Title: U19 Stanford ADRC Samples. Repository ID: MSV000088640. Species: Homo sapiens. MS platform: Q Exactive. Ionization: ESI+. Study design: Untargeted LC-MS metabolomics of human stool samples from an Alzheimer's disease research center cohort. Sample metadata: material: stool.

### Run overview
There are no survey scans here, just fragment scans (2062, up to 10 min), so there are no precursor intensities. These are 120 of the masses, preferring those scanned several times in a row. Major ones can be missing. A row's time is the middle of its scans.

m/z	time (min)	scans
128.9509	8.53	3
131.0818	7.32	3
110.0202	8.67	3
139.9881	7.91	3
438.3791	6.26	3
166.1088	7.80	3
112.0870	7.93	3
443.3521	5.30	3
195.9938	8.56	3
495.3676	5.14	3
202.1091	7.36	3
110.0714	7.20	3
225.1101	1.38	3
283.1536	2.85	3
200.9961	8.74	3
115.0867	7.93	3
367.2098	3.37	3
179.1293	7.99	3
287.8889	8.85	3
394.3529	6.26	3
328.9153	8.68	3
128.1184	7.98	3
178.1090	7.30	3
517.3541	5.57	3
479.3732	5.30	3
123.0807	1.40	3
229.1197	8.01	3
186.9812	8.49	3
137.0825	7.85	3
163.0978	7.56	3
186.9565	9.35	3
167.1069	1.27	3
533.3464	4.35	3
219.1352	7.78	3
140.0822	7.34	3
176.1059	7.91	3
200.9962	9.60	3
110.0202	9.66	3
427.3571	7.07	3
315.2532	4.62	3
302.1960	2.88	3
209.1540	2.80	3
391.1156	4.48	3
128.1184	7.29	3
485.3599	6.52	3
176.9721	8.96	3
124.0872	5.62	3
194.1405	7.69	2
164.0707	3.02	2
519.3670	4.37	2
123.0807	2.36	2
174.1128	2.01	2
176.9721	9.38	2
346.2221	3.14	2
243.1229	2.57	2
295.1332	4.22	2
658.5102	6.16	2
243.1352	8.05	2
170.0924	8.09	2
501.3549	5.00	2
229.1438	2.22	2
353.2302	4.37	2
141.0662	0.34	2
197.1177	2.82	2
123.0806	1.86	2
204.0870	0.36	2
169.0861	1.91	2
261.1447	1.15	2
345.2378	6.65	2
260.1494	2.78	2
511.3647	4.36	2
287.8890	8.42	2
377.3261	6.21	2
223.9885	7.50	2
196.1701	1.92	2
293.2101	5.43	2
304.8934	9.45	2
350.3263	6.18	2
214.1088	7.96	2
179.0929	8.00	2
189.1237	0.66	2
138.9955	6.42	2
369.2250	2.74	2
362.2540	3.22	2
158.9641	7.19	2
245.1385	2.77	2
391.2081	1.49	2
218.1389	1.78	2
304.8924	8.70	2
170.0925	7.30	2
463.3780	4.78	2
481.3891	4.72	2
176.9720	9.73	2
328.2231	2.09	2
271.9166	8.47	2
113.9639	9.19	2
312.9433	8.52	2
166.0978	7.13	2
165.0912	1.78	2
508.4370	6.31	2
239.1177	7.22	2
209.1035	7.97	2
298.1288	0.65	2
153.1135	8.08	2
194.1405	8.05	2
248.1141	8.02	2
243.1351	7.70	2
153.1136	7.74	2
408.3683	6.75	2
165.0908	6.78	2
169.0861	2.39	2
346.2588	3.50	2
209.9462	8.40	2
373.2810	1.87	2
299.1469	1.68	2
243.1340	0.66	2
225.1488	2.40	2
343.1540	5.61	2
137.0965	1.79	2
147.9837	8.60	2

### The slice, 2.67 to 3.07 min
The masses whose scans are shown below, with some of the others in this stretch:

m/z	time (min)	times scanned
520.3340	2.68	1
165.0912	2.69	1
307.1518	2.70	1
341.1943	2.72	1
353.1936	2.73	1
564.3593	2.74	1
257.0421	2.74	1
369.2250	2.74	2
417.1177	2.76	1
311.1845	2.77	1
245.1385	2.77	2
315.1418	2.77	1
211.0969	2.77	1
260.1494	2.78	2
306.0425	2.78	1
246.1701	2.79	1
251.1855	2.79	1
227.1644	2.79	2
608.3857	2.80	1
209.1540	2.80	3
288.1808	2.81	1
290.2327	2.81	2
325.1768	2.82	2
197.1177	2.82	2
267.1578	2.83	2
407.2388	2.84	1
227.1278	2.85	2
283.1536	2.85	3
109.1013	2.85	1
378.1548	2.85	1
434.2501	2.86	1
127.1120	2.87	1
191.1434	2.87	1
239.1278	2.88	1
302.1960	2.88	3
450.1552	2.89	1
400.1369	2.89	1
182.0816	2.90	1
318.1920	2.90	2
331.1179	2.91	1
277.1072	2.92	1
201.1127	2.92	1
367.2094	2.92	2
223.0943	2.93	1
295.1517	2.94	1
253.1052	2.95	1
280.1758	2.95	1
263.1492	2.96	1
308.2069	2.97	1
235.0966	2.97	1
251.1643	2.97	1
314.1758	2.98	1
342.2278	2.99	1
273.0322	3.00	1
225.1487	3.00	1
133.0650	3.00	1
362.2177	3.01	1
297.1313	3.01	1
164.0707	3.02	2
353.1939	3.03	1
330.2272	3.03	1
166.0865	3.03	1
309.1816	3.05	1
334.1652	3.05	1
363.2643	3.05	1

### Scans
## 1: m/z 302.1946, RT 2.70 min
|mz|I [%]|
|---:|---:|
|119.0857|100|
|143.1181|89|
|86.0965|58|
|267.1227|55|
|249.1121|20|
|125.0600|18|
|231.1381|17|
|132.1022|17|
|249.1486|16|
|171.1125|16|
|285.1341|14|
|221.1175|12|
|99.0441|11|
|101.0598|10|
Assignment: Small ions: 143.1181 C7H15N2O+, 132.1022 C6H14NO2+, 125.0600 C7H9O2+, 119.0857 C9H11+, 101.0598 C5H9O2+, 99.0441 C5H7O2+, 86.0965 C5H12N+. Commonly read as 86.0965 (leucine or isoleucine immonium), though other structures fit.

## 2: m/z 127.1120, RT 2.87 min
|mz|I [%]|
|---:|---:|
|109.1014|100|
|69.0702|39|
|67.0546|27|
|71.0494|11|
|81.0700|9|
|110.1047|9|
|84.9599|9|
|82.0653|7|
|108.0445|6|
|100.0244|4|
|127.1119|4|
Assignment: The ion is C8H15O+. Estimated probability 1.00.
Ranked candidates for C8H14O [M+H]+:
  sulcatone, CC(=O)CCC=C(C)C 0.17
  5-Octen-2-one, CCC=CCCC(C)=O 0.05
  5-Methyl-5-hepten-2-one, CC=C(C)CCC(C)=O 0.05
  not listed 0.73
Annotated peaks:
  127.1119: C8H15O+ precursor
  109.1014: C8H13+ (H2O lost)
  81.0700: C6H9+ (C2H6O lost)
  71.0494: C4H7O+ (C4H8 lost)
  69.0702: C5H9+ (C3H6O lost)
  67.0546: C5H7+ (C3H8O lost)

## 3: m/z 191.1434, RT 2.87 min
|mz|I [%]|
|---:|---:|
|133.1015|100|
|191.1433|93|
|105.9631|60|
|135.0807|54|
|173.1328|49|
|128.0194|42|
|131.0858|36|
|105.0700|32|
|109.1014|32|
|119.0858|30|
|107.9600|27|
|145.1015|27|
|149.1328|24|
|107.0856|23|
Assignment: The ion is C13H19O+. Estimated probability 0.98.
Annotated peaks:
  191.1433: C13H19O+ precursor
  173.1328: C13H17+ (H2O lost)
  149.1328: C11H17+ (C2H2O lost)
  145.1015: C11H13+ (C2H6O lost)
  135.0807: C9H11O+ (C4H8 lost)
  133.1015: C10H13+ (C3H6O lost)
  131.0858: C10H11+ (C3H8O lost)
  119.0858: C9H11+ (C4H8O lost)
  109.1014: C8H13+ (C5H6O lost)
  107.0856: C8H11+ (C5H8O lost)
  105.0700: C8H9+ (C5H10O lost)

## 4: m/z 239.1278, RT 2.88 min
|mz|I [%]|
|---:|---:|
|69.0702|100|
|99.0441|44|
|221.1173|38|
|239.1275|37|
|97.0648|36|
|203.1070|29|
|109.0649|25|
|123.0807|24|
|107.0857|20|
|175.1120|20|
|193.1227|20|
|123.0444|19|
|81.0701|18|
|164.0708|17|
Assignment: The ion is C13H19O4+. Estimated probability 0.99.
Annotated peaks:
  239.1275: C13H19O4+ precursor
  221.1173: C13H17O3+ (H2O lost)
  203.1070: C13H15O2+ (2 H2O lost)
  193.1227: C12H17O2+ (CH2O2 lost)
  175.1120: C12H15O+ (CH2O2 + H2O lost)
  123.0807: C8H11O+
  123.0444: C7H7O2+
  109.0649: C7H9O+
  107.0857: C8H11+
  99.0441: C5H7O2+
  97.0648: C6H9O+
  81.0701: C6H9+
  69.0702: C5H9+

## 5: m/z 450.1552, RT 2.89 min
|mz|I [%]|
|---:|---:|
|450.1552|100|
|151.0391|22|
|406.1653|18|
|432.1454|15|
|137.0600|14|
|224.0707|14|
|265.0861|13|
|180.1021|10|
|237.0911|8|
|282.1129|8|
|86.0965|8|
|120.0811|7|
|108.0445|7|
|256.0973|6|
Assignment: Ion C25H24NO7+, likely [M+H]+ of C25H23NO7; structure open. Estimated probability 0.89.
Annotated peaks:
  450.1552: C25H24NO7+ precursor
  432.1454: C25H22NO6+ (H2O lost)
  406.1653: C24H24NO5+ (CO2 lost)
  282.1129: C17H16NO3+
  265.0861: C17H13O3+
  256.0973: C15H14NO3+
  237.0911: C16H13O2+
  224.0707: C14H10NO2+
  180.1021: C10H14NO2+
  151.0391: C8H7O3+
  137.0600: C8H9O2+
  120.0811: C8H10N+
  108.0445: C6H6NO+
  86.0965: C5H12N+

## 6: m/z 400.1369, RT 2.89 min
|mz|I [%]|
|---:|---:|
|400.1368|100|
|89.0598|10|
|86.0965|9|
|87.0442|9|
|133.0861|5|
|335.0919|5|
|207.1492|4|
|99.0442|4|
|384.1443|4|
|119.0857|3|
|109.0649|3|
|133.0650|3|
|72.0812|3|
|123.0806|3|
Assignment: Small ions: 133.0861 C6H13O3+, 123.0806 C8H11O+, 119.0857 C9H11+, 109.0649 C7H9O+, 99.0442 C5H7O2+, 89.0598 C4H9O2+, 87.0442 C4H7O2+, 86.0965 C5H12N+, 72.0812 C4H10N+. Commonly read as 133.0861 (polyethylene glycol unit), 89.0598 (polyethylene glycol unit), 86.0965 (leucine or isoleucine immonium), though other structures fit. Formula candidates: C19H23NNaO7+ 0.21.

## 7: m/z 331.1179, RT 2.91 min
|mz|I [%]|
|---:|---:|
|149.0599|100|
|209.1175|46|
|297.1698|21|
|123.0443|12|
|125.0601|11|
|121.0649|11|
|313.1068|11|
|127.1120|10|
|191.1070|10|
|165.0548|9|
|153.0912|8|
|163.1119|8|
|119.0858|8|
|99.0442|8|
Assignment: Ion C18H19O6+, likely [M+H]+ of C18H18O6; structure open. Estimated probability 0.84.
Ranked candidates for C18H18O6 [M+H]+:
  Americanol A, OCC=Cc1ccc2c(c1)OC(CO)C(c1ccc(O)c(O)c1)O2 0.08
  3,4-bis[(3,4-dihydroxyphenyl)methyl]oxolan-2-one, O=C1OCC(Cc2ccc(O)c(O)c2)C1Cc1ccc(O)c(O)c1 0.03
  not listed 0.89
Annotated peaks:
  313.1068: C18H17O5+ (H2O lost)
  191.1070: C12H15O2+
  165.0548: C9H9O3+
  163.1119: C11H15O+
  153.0912: C9H13O2+
  149.0599: C9H9O2+
  125.0601: C7H9O2+
  123.0443: C7H7O2+
  121.0649: C8H9O+
  119.0858: C9H11+
  99.0442: C5H7O2+

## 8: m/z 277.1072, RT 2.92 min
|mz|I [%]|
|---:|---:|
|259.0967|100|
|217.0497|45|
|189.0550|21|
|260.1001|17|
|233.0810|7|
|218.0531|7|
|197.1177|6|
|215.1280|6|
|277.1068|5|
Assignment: Ion C15H17O5+, likely [M+H]+ of C15H16O5; structure open. Estimated probability 0.99.
Annotated peaks:
  277.1068: C15H17O5+ precursor
  259.0967: C15H15O4+ (H2O lost)
  233.0810: C13H13O4+ (C2H4O lost)
  217.0497: C12H9O4+ (C3H8O lost)
  189.0550: C11H9O3+ (C4H8O2 lost)

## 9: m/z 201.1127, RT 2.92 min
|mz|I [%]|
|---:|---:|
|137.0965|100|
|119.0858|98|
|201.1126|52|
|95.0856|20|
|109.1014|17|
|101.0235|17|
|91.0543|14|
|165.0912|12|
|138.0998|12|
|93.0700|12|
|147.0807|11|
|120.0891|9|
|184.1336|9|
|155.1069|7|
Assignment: The ion is C10H17O4+. Estimated probability 1.00.
Annotated peaks:
  201.1126: C10H17O4+ precursor
  165.0912: C10H13O2+ (2 H2O lost)
  155.1069: C9H15O2+ (CH2O2 lost)
  147.0807: C10H11O+ (3 H2O lost)
  137.0965: C9H13O+ (CH2O2 + H2O lost)
  119.0858: C9H11+
  109.1014: C8H13+ (C2H4O4 lost)
  101.0235: C4H5O3+
  95.0856: C7H11+
  93.0700: C7H9+
  91.0543: C7H7+

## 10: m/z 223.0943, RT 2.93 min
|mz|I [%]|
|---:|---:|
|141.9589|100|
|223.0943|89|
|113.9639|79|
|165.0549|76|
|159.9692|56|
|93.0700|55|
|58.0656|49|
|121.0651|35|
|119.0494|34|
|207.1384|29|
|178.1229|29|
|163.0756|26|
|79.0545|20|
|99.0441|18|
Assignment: Ion C10H16NaO4+, likely [M+Na]+ of C10H16O4; structure open.

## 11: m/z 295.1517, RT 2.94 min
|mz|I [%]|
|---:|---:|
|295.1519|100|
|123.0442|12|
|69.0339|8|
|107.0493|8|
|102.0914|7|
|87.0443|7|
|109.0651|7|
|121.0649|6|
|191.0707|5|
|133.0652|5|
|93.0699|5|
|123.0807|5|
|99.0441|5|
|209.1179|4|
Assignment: Small ions: 123.0807 C8H11O+, 109.0651 C7H9O+, 102.0914 C5H12NO+, 99.0441 C5H7O2+, 93.0699 C7H9+, 87.0443 C4H7O2+, 69.0339 C4H5O+.

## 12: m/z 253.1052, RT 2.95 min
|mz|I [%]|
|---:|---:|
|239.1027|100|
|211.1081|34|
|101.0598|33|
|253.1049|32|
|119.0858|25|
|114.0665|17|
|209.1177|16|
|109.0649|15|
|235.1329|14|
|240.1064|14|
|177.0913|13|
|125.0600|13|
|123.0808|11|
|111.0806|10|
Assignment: Ion formula probably C11H18NaO5+. This spectrum alone may not be enough to confirm it.

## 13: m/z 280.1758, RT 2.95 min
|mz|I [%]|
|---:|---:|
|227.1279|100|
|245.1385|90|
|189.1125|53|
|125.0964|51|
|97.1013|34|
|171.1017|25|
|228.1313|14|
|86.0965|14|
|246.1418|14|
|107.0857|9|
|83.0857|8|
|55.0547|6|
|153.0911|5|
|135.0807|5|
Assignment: The ion is C12H26NO6+. Estimated probability 1.00.
Annotated peaks:
  245.1385: C12H21O5+ (H2O + NH3 lost)
  227.1279: C12H19O4+ (2 H2O + NH3 lost)
  189.1125: C9H17O4+ (C3H9NO2 lost)
  171.1017: C9H15O3+
  153.0911: C9H13O2+
  135.0807: C9H11O+
  125.0964: C8H13O+
  107.0857: C8H11+
  97.1013: C7H13+
  83.0857: C6H11+
  55.0547: C4H7+

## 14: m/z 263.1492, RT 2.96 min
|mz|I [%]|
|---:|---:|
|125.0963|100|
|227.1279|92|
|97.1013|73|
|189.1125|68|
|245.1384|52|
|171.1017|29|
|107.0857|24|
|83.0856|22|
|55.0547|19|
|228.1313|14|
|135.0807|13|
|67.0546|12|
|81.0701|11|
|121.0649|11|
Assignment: Tentative: MG 9:1;O2 (C12H22O6, [M+H]+).
Annotated peaks:
  245.1384: C12H21O5+ (H2O lost)
  227.1279: C12H19O4+ (2 H2O lost)
  189.1125: C9H17O4+ (C3H6O2 lost)
  171.1017: C9H15O3+ (C3H8O3 lost)
  135.0807: C9H11O+
  125.0963: C8H13O+
  107.0857: C8H11+
  97.1013: C7H13+
  83.0856: C6H11+
  81.0701: C6H9+
  67.0546: C5H7+
  55.0547: C4H7+

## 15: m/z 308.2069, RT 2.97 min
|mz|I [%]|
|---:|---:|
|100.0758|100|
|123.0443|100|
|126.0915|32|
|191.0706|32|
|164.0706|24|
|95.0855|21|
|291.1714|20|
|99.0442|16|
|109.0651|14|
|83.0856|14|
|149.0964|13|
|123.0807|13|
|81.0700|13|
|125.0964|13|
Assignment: Ion formula probably C14H30NO6+. This scan alone may not settle the call. Estimated probability 0.76.
Annotated peaks:
  164.0706: C9H10NO2+
  149.0964: C10H13O+
  125.0964: C8H13O+
  123.0807: C8H11O+
  123.0443: C7H7O2+
  109.0651: C7H9O+
  99.0442: C5H7O2+
  95.0855: C7H11+
  83.0856: C6H11+
  81.0700: C6H9+

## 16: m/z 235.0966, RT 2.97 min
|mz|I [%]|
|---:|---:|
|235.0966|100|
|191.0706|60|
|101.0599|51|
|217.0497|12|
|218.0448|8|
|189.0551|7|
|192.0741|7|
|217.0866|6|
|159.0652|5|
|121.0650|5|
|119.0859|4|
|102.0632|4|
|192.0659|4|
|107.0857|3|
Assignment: The ion is C13H15O4+. Estimated probability 1.00.
Annotated peaks:
  235.0966: C13H15O4+ precursor
  217.0866: C13H13O3+ (H2O lost)
  191.0706: C11H11O3+ (C2H4O lost)
  189.0551: C11H9O3+ (C2H6O lost)
  159.0652: C7H11O4+ (C6H4 lost)
  121.0650: C8H9O+
  119.0859: C9H11+
  107.0857: C8H11+
  101.0599: C5H9O2+

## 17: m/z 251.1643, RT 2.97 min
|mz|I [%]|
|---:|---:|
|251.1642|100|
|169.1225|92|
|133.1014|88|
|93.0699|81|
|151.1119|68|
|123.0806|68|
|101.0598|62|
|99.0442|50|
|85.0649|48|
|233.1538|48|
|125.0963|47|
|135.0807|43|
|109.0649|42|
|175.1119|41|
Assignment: The ion is C15H23O3+. Estimated probability 1.00.
Annotated peaks:
  251.1642: C15H23O3+ precursor
  233.1538: C15H21O2+ (H2O lost)
  175.1119: C12H15O+ (C3H8O2 lost)
  169.1225: C10H17O2+ (C5H6O lost)
  151.1119: C10H15O+
  135.0807: C9H11O+
  133.1014: C10H13+
  125.0963: C8H13O+
  123.0806: C8H11O+
  109.0649: C7H9O+
  101.0598: C5H9O2+
  99.0442: C5H7O2+
  93.0699: C7H9+
  85.0649: C5H9O+

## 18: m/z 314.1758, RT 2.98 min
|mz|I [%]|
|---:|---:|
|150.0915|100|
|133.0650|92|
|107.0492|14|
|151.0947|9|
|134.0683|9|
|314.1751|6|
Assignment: Ion formula probably C19H24NO3+. Estimated probability 0.80.
Annotated peaks:
  314.1751: C19H24NO3+ precursor
  150.0915: C9H12NO+
  133.0650: C9H9O+
  107.0492: C7H7O+

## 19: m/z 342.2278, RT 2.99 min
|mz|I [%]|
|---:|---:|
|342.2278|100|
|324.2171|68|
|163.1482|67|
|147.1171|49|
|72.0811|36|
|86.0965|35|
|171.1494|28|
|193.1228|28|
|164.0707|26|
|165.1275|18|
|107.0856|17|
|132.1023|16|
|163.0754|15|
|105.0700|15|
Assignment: The ion is C18H32NO5+. Estimated probability 0.99.
Annotated peaks:
  342.2278: C18H32NO5+ precursor
  324.2171: C18H30NO4+ (H2O lost)
  193.1228: C12H17O2+
  165.1275: C11H17O+
  164.0707: C9H10NO2+
  163.1482: C12H19+
  163.0754: C10H11O2+
  147.1171: C11H15+
  132.1023: C6H14NO2+
  107.0856: C8H11+
  105.0700: C8H9+
  86.0965: C5H12N+
  72.0811: C4H10N+

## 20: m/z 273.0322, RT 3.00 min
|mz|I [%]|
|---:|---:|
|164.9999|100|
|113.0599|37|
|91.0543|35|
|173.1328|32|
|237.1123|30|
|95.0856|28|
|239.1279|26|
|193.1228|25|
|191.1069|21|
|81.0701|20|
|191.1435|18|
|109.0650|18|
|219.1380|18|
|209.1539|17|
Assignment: Small ions: 91.0543 C7H7+. Commonly read as 91.0543 (benzyl or tropylium), though other structures fit.

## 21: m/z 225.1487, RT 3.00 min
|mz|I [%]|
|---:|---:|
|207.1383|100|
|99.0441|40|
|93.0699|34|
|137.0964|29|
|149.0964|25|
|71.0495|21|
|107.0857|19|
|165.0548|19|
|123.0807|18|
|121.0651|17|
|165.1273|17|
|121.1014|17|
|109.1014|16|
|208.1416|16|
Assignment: Ion C13H21O3+, likely [M+H]+ of C13H20O3; structure open. Estimated probability 0.88.
Annotated peaks:
  207.1383: C13H19O2+ (H2O lost)
  165.1273: C11H17O+ (C2H4O2 lost)
  149.0964: C10H13O+ (C3H8O2 lost)
  137.0964: C9H13O+ (C4H8O2 lost)
  123.0807: C8H11O+
  121.1014: C9H13+
  121.0651: C8H9O+
  109.1014: C8H13+
  107.0857: C8H11+
  99.0441: C5H7O2+
  93.0699: C7H9+
  71.0495: C4H7O+

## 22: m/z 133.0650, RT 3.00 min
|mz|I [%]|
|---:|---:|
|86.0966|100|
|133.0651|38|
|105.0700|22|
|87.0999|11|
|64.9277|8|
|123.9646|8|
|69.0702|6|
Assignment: Mass differences fit CO to 105.0700. Small ions: 105.0700 C8H9+, 86.0966 C5H12N+, 69.0702 C5H9+. Commonly read as 86.0966 (leucine or isoleucine immonium), though other structures fit.

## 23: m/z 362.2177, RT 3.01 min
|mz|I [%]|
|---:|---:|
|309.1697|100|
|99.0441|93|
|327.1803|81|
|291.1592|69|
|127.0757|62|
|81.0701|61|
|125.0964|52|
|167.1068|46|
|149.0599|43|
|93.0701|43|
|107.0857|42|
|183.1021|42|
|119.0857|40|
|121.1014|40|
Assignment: Ion formula probably C17H32NO7+. Estimated probability 0.83.
Ranked candidates for C17H28O7 [M+NH4]+:
  Monic acid A, CC(=CC(=O)O)CC1OCC(CC2OC2C(C)C(C)O)C(O)C1O 0.38
  not listed 0.62
Annotated peaks:
  327.1803: C17H27O6+ (H2O + NH3 lost)
  309.1697: C17H25O5+ (2 H2O + NH3 lost)
  291.1592: C17H23O4+
  183.1021: C10H15O3+
  167.1068: C10H15O2+
  149.0599: C9H9O2+
  127.0757: C7H11O2+
  125.0964: C8H13O+
  121.1014: C9H13+
  119.0857: C9H11+
  107.0857: C8H11+
  99.0441: C5H7O2+
  93.0701: C7H9+
  81.0701: C6H9+

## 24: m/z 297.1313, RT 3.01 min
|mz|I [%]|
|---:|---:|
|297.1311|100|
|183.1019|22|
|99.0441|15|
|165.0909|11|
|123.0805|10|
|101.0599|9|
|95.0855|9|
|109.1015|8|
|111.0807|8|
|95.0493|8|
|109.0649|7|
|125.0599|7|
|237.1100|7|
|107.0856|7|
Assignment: Ion C13H22NaO6+, likely [M+Na]+ of C13H22O6; structure open. This scan alone may not settle the call. Estimated probability 0.87.
Annotated peaks:
  297.1311: C13H22NaO6+ precursor
  237.1100: C11H18NaO4+ (C2H4O2 lost)
  183.1019: C10H15O3+
  165.0909: C10H13O2+
  125.0599: C7H9O2+
  123.0805: C8H11O+
  111.0807: C7H11O+
  109.1015: C8H13+
  109.0649: C7H9O+
  107.0856: C8H11+
  101.0599: C5H9O2+
  99.0441: C5H7O2+
  95.0855: C7H11+
  95.0493: C6H7O+

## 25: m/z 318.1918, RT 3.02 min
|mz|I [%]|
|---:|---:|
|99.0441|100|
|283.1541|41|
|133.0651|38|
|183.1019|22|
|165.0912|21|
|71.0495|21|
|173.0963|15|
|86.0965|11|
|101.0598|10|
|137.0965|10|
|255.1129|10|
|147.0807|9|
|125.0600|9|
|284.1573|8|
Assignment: Ion C15H28NO6+, likely [M+NH4]+ of C15H24O6; structure open. Estimated probability 0.91.
Annotated peaks:
  283.1541: C15H23O5+ (H2O + NH3 lost)
  183.1019: C10H15O3+
  173.0963: C12H13O+
  165.0912: C10H13O2+
  147.0807: C10H11O+
  137.0965: C9H13O+
  133.0651: C9H9O+
  125.0600: C7H9O2+
  101.0598: C5H9O2+
  99.0441: C5H7O2+
  71.0495: C4H7O+

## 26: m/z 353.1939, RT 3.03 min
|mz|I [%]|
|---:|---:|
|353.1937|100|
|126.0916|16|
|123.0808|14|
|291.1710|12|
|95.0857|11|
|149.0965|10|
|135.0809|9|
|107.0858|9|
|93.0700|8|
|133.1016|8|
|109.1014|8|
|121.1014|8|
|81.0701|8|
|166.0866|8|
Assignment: Ion formula probably C22H26NO3+. What was isolated is the M+1 isotope of that ion. Estimated probability 0.59.

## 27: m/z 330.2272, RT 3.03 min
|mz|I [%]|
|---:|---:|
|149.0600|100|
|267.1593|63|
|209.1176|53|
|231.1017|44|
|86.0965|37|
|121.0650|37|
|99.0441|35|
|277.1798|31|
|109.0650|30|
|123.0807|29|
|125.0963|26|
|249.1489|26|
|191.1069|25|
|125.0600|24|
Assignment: The ion is C17H32NO5+. This scan alone may not settle the call. Estimated probability 0.97.
Annotated peaks:
  277.1798: C17H25O3+ (2 H2O + NH3 lost)
  267.1593: C15H23O4+
  249.1489: C15H21O3+
  149.0600: C9H9O2+
  125.0963: C8H13O+
  125.0600: C7H9O2+
  123.0807: C8H11O+
  121.0650: C8H9O+
  109.0650: C7H9O+
  99.0441: C5H7O2+

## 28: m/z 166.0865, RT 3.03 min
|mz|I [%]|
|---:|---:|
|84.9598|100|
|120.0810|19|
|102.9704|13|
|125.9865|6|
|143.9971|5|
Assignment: The ion is C9H12NO2+. Some main peaks are unassigned, so the spectrum may be mixed.

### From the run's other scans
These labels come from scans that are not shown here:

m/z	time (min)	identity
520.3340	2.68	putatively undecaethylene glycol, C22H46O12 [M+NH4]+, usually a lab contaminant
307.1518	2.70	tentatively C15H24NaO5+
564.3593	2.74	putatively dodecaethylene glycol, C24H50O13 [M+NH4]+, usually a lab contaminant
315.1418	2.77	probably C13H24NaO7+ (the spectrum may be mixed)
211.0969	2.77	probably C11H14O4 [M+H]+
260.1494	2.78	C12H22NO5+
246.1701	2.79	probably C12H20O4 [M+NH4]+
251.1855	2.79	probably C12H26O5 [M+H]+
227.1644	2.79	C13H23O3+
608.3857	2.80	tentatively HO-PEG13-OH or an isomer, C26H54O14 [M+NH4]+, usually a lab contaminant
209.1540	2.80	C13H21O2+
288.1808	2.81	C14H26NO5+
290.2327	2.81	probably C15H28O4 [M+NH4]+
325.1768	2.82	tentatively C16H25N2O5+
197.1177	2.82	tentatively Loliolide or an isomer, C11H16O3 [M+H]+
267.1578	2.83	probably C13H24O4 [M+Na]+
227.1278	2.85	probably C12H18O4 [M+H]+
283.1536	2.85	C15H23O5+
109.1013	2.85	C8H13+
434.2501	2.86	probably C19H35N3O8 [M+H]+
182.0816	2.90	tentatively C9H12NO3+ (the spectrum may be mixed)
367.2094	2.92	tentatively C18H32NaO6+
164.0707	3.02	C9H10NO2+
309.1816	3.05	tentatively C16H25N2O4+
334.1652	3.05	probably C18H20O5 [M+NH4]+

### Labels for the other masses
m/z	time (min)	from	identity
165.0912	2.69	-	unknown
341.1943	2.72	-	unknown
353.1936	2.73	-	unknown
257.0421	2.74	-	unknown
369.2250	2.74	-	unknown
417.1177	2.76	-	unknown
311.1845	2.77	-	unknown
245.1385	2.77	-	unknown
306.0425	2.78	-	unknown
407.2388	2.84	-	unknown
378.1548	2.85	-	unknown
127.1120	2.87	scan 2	C8H15O+
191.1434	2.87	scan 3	C13H19O+
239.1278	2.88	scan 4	C13H19O4+
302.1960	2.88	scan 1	unknown
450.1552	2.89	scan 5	probably C25H23NO7 [M+H]+
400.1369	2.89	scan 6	unknown
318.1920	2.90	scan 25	probably C15H24O6 [M+NH4]+
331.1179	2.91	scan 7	probably C18H18O6 [M+H]+
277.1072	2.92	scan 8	probably C15H16O5 [M+H]+
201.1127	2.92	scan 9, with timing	probably [M+H]+ of the molecule that gives 223.0943 (C10H16O4)
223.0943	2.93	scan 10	probably C10H16O4 [M+Na]+
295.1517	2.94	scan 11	unknown
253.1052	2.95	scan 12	tentatively C11H18NaO5+
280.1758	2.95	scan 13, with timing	probably [M+NH4]+ of the molecule that gives 263.1492 (tentatively MG 9:1;O2 or an isomer)
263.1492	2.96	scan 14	tentatively MG 9:1;O2 or an isomer, C12H22O6 [M+H]+
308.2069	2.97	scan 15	tentatively C14H30NO6+
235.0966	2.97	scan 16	C13H15O4+
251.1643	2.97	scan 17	C15H23O3+
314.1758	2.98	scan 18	tentatively C19H24NO3+
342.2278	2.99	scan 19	C18H32NO5+
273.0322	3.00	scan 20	unknown
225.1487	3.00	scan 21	probably C13H20O3 [M+H]+
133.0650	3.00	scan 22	unknown
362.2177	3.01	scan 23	tentatively C17H32NO7+
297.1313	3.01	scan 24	probably C13H22O6 [M+Na]+
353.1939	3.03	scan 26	perhaps an isotope peak of C22H26NO3+
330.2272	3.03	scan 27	probably C17H32NO5+
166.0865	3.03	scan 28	probably C9H12NO2+ (the spectrum may be mixed)
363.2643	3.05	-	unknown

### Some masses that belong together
- At 2.93 min, 2 masses probably come from one molecule, C10H16O4: 223.0943 [M+Na]+ and 201.1127 [M+H]+.
- At 2.96 min, 2 masses probably come from one molecule, tentatively MG 9:1;O2 or an isomer (C12H22O6): 263.1492 [M+H]+ and 280.1758 [M+NH4]+.